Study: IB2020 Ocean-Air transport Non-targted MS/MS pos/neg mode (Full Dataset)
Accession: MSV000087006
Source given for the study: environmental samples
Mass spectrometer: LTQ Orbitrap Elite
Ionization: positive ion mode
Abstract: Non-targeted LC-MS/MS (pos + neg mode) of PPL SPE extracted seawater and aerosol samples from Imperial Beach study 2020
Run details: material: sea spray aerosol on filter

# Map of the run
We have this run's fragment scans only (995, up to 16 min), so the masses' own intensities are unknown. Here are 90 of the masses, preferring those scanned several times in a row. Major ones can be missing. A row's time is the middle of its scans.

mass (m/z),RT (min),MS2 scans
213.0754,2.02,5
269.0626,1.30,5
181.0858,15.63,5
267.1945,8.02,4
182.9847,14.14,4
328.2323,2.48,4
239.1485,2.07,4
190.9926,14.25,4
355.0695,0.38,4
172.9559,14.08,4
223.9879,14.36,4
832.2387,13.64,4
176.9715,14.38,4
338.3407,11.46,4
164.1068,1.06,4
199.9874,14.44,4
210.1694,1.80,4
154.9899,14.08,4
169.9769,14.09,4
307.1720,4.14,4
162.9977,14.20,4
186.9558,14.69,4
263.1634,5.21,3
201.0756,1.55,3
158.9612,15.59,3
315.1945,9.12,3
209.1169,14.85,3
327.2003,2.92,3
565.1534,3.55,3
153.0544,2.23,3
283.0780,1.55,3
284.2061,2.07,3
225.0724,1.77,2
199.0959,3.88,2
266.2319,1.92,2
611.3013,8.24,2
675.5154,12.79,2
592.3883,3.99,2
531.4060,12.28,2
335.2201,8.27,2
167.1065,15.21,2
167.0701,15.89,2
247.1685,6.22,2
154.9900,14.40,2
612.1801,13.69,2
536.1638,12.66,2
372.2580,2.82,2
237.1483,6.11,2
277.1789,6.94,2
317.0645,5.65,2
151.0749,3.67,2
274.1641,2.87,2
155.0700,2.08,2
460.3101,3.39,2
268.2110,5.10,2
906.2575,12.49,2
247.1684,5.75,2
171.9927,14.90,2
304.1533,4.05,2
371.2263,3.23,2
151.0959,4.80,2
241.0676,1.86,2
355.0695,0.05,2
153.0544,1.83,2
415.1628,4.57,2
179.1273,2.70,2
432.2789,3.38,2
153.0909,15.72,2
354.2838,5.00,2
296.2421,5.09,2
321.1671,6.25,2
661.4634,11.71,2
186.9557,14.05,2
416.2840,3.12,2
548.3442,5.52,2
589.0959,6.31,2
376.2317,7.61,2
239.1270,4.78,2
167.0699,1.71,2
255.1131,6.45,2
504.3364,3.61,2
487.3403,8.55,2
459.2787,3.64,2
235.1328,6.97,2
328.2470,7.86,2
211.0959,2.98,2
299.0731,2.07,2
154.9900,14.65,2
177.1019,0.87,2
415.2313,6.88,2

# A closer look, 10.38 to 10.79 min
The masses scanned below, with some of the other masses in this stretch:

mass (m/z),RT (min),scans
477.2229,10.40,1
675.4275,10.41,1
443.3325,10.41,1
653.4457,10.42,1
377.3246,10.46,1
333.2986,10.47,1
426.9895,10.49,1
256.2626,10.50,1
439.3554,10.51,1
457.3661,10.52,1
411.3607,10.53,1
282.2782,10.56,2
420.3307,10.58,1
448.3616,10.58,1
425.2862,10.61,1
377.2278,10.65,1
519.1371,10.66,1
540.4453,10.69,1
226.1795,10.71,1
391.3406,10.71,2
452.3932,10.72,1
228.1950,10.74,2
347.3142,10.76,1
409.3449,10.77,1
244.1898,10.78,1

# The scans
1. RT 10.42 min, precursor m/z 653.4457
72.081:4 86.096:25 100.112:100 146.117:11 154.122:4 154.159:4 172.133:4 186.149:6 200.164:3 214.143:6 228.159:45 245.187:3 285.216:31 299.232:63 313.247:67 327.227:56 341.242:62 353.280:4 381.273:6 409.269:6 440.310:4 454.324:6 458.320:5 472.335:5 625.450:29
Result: Ion formula C34H61N4O8+; adduct and structure open. Likely class: Peptidomimetics.
Peaks:
- 625.450 C33H61N4O7+ (loss of CO)
- 458.320 C23H44N3O6+ (loss of C11H17NO2)
- 409.269 C22H37N2O5+
- 381.273 C21H37N2O4+
- 341.242 C18H33N2O4+
- 327.227 C17H31N2O4+
- 313.247 C17H33N2O3+
- 299.232 C16H31N2O3+
- 285.216 C15H29N2O3+
- 228.159 C12H22NO3+
- 214.143 C11H20NO3+
- 186.149 C10H20NO2+
- 146.117 C7H16NO2+
- 100.112 C6H14N+
- 86.096 C5H12N+

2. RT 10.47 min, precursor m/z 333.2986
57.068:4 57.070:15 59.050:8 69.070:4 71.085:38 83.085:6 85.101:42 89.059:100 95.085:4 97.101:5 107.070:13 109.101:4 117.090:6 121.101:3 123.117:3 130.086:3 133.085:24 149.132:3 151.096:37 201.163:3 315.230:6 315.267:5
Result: [M+H]+ of C19H40O4; a weak lead is 2-[2-(2-tridecoxyethoxy)ethoxy]ethanol, CCCCCCCCCCCCCOCCOCCOCCO or something close to it.
Peaks:
- 151.096 C6H15O4+ (loss of C13H26)
- 117.090 C6H13O2+
- 107.070 C4H11O3+
- 97.101 C7H13+
- 95.085 C7H11+
- 85.101 C6H13+
- 83.085 C6H11+
- 71.085 C5H11+
- 59.050 C3H7O+
- 57.070 C4H9+

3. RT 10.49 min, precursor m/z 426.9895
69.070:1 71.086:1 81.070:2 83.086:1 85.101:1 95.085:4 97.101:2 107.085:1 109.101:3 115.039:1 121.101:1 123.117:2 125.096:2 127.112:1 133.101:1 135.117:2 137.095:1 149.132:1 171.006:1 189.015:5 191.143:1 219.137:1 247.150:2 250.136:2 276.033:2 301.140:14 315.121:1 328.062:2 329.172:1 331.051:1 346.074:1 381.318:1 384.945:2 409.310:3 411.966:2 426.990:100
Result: Small ions: 137.095 C9H13O+, 135.117 C10H15+, 133.101 C10H13+, 127.112 C8H15O+, 125.096 C8H13O+, 123.117 C9H15+, 121.101 C9H13+, 115.039 C5H7O3+, 109.101 C8H13+, 107.085 C8H11+, 97.101 C7H13+, 95.085 C7H11+, 85.101 C6H13+, 83.086 C6H11+, 81.070 C6H9+, 71.086 C5H11+.

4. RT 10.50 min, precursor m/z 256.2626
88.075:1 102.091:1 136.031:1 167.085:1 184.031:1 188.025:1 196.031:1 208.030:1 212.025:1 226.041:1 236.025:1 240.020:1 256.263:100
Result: Ion formula probably C16H34NO+. This scan alone may not settle the call.

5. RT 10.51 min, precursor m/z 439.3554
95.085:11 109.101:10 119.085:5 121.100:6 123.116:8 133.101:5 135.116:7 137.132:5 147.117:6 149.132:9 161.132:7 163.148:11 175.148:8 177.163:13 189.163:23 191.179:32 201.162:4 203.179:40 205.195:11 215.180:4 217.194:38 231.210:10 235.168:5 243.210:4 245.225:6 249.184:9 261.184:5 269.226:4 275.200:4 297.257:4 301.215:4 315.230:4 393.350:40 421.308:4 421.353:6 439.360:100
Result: Neutral formula C30H48O3 ([M+H-H2O]+); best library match Ursolic acid, SMILES CC1CCC2(C(=O)O)CCC3(C)C(=CCC4C5(C)CCC(O)C(C)(C)C5CCC43C)C2C1C. The isomer Oleanolic acid (CC1(C)CCC2(C(=O)O)CCC3(C)C(=CCC4C5(C)CCC(O)C(C)(C)C5CCC43C)C2C1) fits about as well. (Lipids and lipid-like molecules > Prenol lipids).
Peaks:
- 439.360 C30H47O2+ precursor
- 393.350 C29H45+ (loss of CH2O2)
- 315.230 C21H31O2+ (loss of C9H16)
- 301.215 C20H29O2+ (loss of C10H18)
- 297.257 C22H33+ (loss of C8H14O2)
- 275.200 C18H27O2+ (loss of C12H20)
- 261.184 C17H25O2+ (loss of C13H22)
- 249.184 C16H25O2+ (loss of C14H22)
- 245.225 C18H29+ (loss of C12H18O2)
- 243.210 C18H27+ (loss of C12H20O2)
- 235.168 C15H23O2+
- 231.210 C17H27+
- 217.194 C16H25+
- 205.195 C15H25+
- 203.179 C15H23+
- 201.162 C15H21+
- 191.179 C14H23+
- 189.163 C14H21+
- 177.163 C13H21+
- 175.148 C13H19+
- 163.148 C12H19+
- 161.132 C12H17+
- 149.132 C11H17+
- 147.117 C11H15+
- 137.132 C10H17+
- 135.116 C10H15+
- 133.101 C10H13+
- 123.116 C9H15+
- 121.100 C9H13+
- 119.085 C9H11+
- 109.101 C8H13+
- 95.085 C7H11+

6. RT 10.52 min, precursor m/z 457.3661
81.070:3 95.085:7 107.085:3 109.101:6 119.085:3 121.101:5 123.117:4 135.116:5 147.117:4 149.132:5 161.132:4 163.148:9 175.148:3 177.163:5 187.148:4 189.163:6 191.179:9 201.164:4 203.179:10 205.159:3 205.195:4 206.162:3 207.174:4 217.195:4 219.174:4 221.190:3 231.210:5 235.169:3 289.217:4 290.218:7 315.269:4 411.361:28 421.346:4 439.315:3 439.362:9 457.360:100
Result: Comes out with scan 5, and the two masses fit one molecule, C30H48O3, as [M+H-H2O]+ there and [M+H]+ here. Without that clue: Losses from the precursor: 2 H2O to 421.346, CH2O2 to 411.361. Small ions: 163.148 C12H19+, 161.132 C12H17+, 149.132 C11H17+, 147.117 C11H15+, 135.116 C10H15+, 123.117 C9H15+, 121.101 C9H13+, 119.085 C9H11+, 109.101 C8H13+, 107.085 C8H11+, 95.085 C7H11+.

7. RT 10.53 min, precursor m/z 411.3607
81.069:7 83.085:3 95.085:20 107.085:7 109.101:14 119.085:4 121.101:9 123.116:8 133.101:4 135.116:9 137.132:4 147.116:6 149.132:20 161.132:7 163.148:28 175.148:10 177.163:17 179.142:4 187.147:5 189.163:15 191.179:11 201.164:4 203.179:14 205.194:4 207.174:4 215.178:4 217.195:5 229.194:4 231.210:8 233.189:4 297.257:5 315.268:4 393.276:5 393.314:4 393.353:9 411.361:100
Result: Ion formula C29H47O+; adduct and structure open. Likely class: Prenol lipids.
Peaks:
- 411.361 C29H47O+ precursor
- 315.268 C22H35O+ (loss of C7H12)
- 297.257 C22H33+ (loss of C7H14O)
- 233.189 C16H25O+ (loss of C13H22)
- 231.210 C17H27+ (loss of C12H20O)
- 229.194 C17H25+ (loss of C12H22O)
- 217.195 C16H25+ (loss of C13H22O)
- 215.178 C16H23+ (loss of C13H24O)
- 207.174 C14H23O+
- 205.194 C15H25+
- 203.179 C15H23+
- 191.179 C14H23+
- 189.163 C14H21+
- 187.147 C14H19+
- 179.142 C12H19O+
- 177.163 C13H21+
- 175.148 C13H19+
- 163.148 C12H19+
- 161.132 C12H17+
- 149.132 C11H17+
- 147.116 C11H15+
- 137.132 C10H17+
- 135.116 C10H15+
- 133.101 C10H13+
- 123.116 C9H15+
- 121.101 C9H13+
- 119.085 C9H11+
- 109.101 C8H13+
- 107.085 C8H11+
- 95.085 C7H11+
- 83.085 C6H11+
- 81.069 C6H9+

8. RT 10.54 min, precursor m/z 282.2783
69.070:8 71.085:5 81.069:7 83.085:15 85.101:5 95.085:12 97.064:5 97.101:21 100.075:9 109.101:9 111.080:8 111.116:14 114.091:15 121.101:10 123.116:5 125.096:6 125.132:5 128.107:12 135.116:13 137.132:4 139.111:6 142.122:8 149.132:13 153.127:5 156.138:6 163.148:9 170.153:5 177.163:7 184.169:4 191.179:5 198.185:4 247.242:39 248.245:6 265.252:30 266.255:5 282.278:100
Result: Tentatively the lipid FA 18:1 amide (C18H35NO, [M+H]+).
Peaks:
- 282.278 C18H36NO+ precursor
- 265.252 C18H33O+ (loss of NH3)
- 247.242 C18H31+ (loss of H2O + NH3)
- 198.185 C12H24NO+ (loss of C6H12)
- 184.169 C11H22NO+ (loss of C7H14)
- 170.153 C10H20NO+ (loss of C8H16)
- 156.138 C9H18NO+ (loss of C9H18)
- 153.127 C10H17O+ (loss of C8H19N)
- 149.132 C11H17+
- 142.122 C8H16NO+ (loss of C10H20)
- 139.111 C9H15O+ (loss of C9H21N)
- 137.132 C10H17+ (loss of C8H19NO)
- 135.116 C10H15+
- 128.107 C7H14NO+ (loss of C11H22)
- 125.132 C9H17+ (loss of C9H19NO)
- 125.096 C8H13O+ (loss of C10H23N)
- 123.116 C9H15+ (loss of C9H21NO)
- 121.101 C9H13+
- 114.091 C6H12NO+ (loss of C12H24)
- 111.116 C8H15+ (loss of C10H21NO)
- 111.080 C7H11O+ (loss of C11H25N)
- 109.101 C8H13+ (loss of C10H23NO)
- 100.075 C5H10NO+ (loss of C13H26)
- 97.101 C7H13+ (loss of C11H23NO)
- 97.064 C6H9O+ (loss of C12H27N)
- 95.085 C7H11+ (loss of C11H25NO)
- 85.101 C6H13+ (loss of C12H23NO)
- 83.085 C6H11+ (loss of C12H25NO)
- 81.069 C6H9+
- 71.085 C5H11+
- 69.070 C5H9+

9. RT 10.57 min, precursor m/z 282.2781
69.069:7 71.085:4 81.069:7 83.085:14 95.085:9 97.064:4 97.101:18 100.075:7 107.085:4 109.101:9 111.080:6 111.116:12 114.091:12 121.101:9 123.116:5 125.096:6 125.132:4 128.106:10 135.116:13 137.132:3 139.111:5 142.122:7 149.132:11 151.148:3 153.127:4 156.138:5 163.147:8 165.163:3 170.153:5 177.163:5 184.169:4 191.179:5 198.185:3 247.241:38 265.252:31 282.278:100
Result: Tentatively the lipid FA 18:1 amide (C18H35NO, [M+H]+).
Peaks:
- 282.278 C18H36NO+ precursor
- 265.252 C18H33O+ (loss of NH3)
- 247.241 C18H31+ (loss of H2O + NH3)
- 198.185 C12H24NO+ (loss of C6H12)
- 184.169 C11H22NO+ (loss of C7H14)
- 170.153 C10H20NO+ (loss of C8H16)
- 165.163 C12H21+ (loss of C6H15NO)
- 156.138 C9H18NO+ (loss of C9H18)
- 153.127 C10H17O+ (loss of C8H19N)
- 151.148 C11H19+ (loss of C7H17NO)
- 149.132 C11H17+
- 142.122 C8H16NO+ (loss of C10H20)
- 139.111 C9H15O+ (loss of C9H21N)
- 137.132 C10H17+ (loss of C8H19NO)
- 135.116 C10H15+
- 128.106 C7H14NO+ (loss of C11H22)
- 125.132 C9H17+ (loss of C9H19NO)
- 125.096 C8H13O+ (loss of C10H23N)
- 123.116 C9H15+ (loss of C9H21NO)
- 121.101 C9H13+
- 114.091 C6H12NO+ (loss of C12H24)
- 111.116 C8H15+ (loss of C10H21NO)
- 111.080 C7H11O+ (loss of C11H25N)
- 109.101 C8H13+ (loss of C10H23NO)
- 107.085 C8H11+
- 100.075 C5H10NO+ (loss of C13H26)
- 97.101 C7H13+ (loss of C11H23NO)
- 97.064 C6H9O+ (loss of C12H27N)
- 95.085 C7H11+ (loss of C11H25NO)
- 83.085 C6H11+ (loss of C12H25NO)
- 81.069 C6H9+
- 71.085 C5H11+
- 69.069 C5H9+

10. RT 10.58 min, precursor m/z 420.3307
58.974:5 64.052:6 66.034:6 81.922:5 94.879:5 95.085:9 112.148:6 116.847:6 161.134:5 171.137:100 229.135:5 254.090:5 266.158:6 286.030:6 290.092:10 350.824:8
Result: Ion formula probably C22H46NO6+.
Peaks:
- 266.158 C11H24NO6+ (loss of C11H22)
- 171.137 C10H19O2+
- 95.085 C7H11+

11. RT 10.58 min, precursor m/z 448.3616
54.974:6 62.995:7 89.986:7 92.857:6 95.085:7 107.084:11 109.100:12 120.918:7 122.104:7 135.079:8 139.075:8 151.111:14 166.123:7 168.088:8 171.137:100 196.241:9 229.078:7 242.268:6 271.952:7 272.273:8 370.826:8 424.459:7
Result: Ion formula probably C24H50NO6+.
Peaks:
- 171.137 C10H19O2+
- 151.111 C10H15O+
- 139.075 C8H11O2+
- 135.079 C9H11O+
- 109.100 C8H13+
- 107.084 C8H11+
- 95.085 C7H11+

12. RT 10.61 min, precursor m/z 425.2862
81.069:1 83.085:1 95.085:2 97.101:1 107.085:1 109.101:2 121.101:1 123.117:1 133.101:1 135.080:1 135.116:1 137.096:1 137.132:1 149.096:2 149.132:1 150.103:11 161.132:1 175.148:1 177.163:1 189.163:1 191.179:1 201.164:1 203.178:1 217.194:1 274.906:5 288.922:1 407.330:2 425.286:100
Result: [M+Na]+ of C22H42O6; a weak lead is Span 40, CCCCCCCCCCCCCCCC(=O)OCC(O)C1OCC(O)C1O or something close to it. This scan alone may not settle the call.
Peaks:
- 425.286 C22H42NaO6+ precursor
- 217.194 C16H25+
- 203.178 C15H23+
- 191.179 C14H23+
- 189.163 C14H21+
- 177.163 C13H21+
- 175.148 C13H19+
- 161.132 C12H17+
- 150.103 C10H14O+•
- 149.132 C11H17+
- 149.096 C10H13O+
- 137.132 C10H17+
- 137.096 C9H13O+
- 135.116 C10H15+
- 135.080 C9H11O+
- 133.101 C10H13+
- 123.117 C9H15+
- 121.101 C9H13+
- 109.101 C8H13+
- 107.085 C8H11+
- 97.101 C7H13+
- 95.085 C7H11+
- 83.085 C6H11+
- 81.069 C6H9+

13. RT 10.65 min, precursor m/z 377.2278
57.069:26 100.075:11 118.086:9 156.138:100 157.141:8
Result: Small ions: 156.138 C9H18NO+, 118.086 C5H12NO2+, 100.075 C5H10NO+, 57.069 C4H9+. Formula candidates: C17H33N2O7+, score 0.19; C18H37N2O2S2+, score 0.09.

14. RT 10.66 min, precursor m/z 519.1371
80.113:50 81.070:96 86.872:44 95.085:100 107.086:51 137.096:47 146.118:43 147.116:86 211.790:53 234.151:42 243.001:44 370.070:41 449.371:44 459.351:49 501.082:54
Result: Reads as siloxane background ion. This scan alone may not settle the call.

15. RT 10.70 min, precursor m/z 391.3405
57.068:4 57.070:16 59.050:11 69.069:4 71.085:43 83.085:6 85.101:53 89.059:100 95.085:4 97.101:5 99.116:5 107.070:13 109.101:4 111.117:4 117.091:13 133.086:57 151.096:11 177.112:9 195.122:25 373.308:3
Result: [M+H]+ of C22H46O5; a weak lead is 2-[2-[2-(2-tetradecoxyethoxy)ethoxy]ethoxy]ethanol, CCCCCCCCCCCCCCOCCOCCOCCOCCO or something close to it. Likely class: Organooxygen compounds.
Peaks:
- 195.122 C8H19O5+ (loss of C14H28)
- 151.096 C6H15O4+
- 117.091 C6H13O2+
- 111.117 C8H15+
- 107.070 C4H11O3+
- 99.116 C7H15+
- 97.101 C7H13+
- 85.101 C6H13+
- 83.085 C6H11+
- 71.085 C5H11+
- 59.050 C3H7O+
- 57.070 C4H9+

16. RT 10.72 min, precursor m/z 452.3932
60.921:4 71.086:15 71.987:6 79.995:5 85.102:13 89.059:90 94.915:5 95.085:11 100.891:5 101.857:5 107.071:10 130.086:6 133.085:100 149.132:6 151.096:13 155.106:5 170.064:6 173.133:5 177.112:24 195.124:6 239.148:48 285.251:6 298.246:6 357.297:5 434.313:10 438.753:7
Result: Likely CCCCCCCCCCCCCCOCCOCCOCCOCCOCCO or a close isomer (C24H50O6, [M+NH4]+). Likely class: Organooxygen compounds.
Peaks:
- 239.148 C10H23O6+
- 155.106 C9H15O2+
- 151.096 C6H15O4+
- 149.132 C11H17+
- 107.071 C4H11O3+
- 95.085 C7H11+
- 85.102 C6H13+
- 71.086 C5H11+

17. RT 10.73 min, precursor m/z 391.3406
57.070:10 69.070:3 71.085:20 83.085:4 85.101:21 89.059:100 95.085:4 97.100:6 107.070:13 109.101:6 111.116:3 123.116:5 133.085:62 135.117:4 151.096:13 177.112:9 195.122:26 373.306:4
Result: [M+H]+ of C22H46O5; a weak lead is 2-[2-[2-(2-tetradecoxyethoxy)ethoxy]ethoxy]ethanol, CCCCCCCCCCCCCCOCCOCCOCCOCCO or something close to it. Likely class: Organooxygen compounds.
Peaks:
- 195.122 C8H19O5+ (loss of C14H28)
- 151.096 C6H15O4+
- 123.116 C9H15+
- 109.101 C8H13+
- 107.070 C4H11O3+
- 97.100 C7H13+
- 95.085 C7H11+
- 85.101 C6H13+
- 83.085 C6H11+
- 71.085 C5H11+
- 57.070 C4H9+

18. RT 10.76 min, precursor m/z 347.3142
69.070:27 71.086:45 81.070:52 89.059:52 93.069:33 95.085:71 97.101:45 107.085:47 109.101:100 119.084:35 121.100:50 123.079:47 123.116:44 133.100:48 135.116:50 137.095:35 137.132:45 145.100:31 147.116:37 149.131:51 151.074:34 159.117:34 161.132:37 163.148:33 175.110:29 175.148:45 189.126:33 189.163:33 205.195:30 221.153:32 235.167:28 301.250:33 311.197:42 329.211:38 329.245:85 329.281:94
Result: Likely formula C20H42O4 ([M+H]+, ion C20H43O4+).
Peaks:
- 189.163 C14H21+
- 175.148 C13H19+
- 163.148 C12H19+
- 161.132 C12H17+
- 149.131 C11H17+
- 147.116 C11H15+
- 137.132 C10H17+
- 137.095 C9H13O+
- 135.116 C10H15+
- 133.100 C10H13+
- 123.116 C9H15+
- 123.079 C8H11O+
- 121.100 C9H13+
- 119.084 C9H11+
- 109.101 C8H13+
- 107.085 C8H11+
- 97.101 C7H13+
- 95.085 C7H11+
- 93.069 C7H9+
- 81.070 C6H9+
- 71.086 C5H11+
- 69.070 C5H9+
Ranked candidates for C20H42O4 [M+H]+:
- 20% 2-[2-(2-tetradecoxyethoxy)ethoxy]ethanol, CCCCCCCCCCCCCCOCCOCCOCCO
- 80% not listed

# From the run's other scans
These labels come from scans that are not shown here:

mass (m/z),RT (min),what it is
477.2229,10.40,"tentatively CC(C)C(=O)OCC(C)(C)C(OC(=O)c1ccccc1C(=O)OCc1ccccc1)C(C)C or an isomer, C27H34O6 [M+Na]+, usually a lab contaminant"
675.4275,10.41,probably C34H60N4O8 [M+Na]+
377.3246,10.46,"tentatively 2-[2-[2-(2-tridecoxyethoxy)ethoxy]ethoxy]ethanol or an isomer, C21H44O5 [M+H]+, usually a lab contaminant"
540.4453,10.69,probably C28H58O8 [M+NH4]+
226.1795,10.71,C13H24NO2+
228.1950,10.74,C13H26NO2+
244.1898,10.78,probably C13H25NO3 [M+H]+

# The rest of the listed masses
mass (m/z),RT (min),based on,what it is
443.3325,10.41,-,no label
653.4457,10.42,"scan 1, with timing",probably [M+H]+ of the molecule that gives 675.4275 (C34H60N4O8)
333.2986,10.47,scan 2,"tentatively 2-[2-(2-tridecoxyethoxy)ethoxy]ethanol or an isomer, C19H40O4 [M+H]+, usually a lab contaminant"
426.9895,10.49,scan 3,no label
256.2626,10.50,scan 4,tentatively C16H34NO+
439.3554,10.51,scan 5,"putatively Ursolic acid or an isomer, C30H48O3 [M+H-H2O]+"
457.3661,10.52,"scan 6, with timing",probably [M+H]+ of the molecule that gives 439.3554 (putatively Ursolic acid or an isomer)
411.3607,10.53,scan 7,C29H47O+
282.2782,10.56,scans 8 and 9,"tentatively FA 18:1 amide, C18H35NO [M+H]+, usually a lab contaminant"
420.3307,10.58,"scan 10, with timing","probably [M+NH4]+ of the molecule that gives 425.2862 (tentatively Span 40 or an isomer), usually a lab contaminant"
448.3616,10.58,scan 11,tentatively C24H50NO6+
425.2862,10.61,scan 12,"tentatively Span 40 or an isomer, C22H42O6 [M+Na]+, usually a lab contaminant"
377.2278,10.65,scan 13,no label
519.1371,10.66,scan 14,probably a siloxane background ion
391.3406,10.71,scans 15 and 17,"tentatively 2-[2-[2-(2-tetradecoxyethoxy)ethoxy]ethoxy]ethanol or an isomer, C22H46O5 [M+H]+, usually a lab contaminant"
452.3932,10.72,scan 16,"likely CCCCCCCCCCCCCCOCCOCCOCCOCCOCCO or an isomer, C24H50O6 [M+NH4]+, usually a lab contaminant"
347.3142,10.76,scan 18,probably C20H42O4 [M+H]+
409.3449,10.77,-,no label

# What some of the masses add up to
- At 10.41 min, 2 masses probably come from one molecule, C34H60N4O8: 675.4275 [M+Na]+ and 653.4457 [M+H]+.
- At 10.51 min, 2 masses probably come from one molecule, putatively Ursolic acid or an isomer (C30H48O3): 439.3554 [M+H-H2O]+ and 457.3661 [M+H]+.
- At 10.61 min, 2 masses probably come from one molecule, tentatively Span 40 or an isomer (C22H42O6), usually a lab contaminant: 425.2862 [M+Na]+ and 420.3307 [M+NH4]+.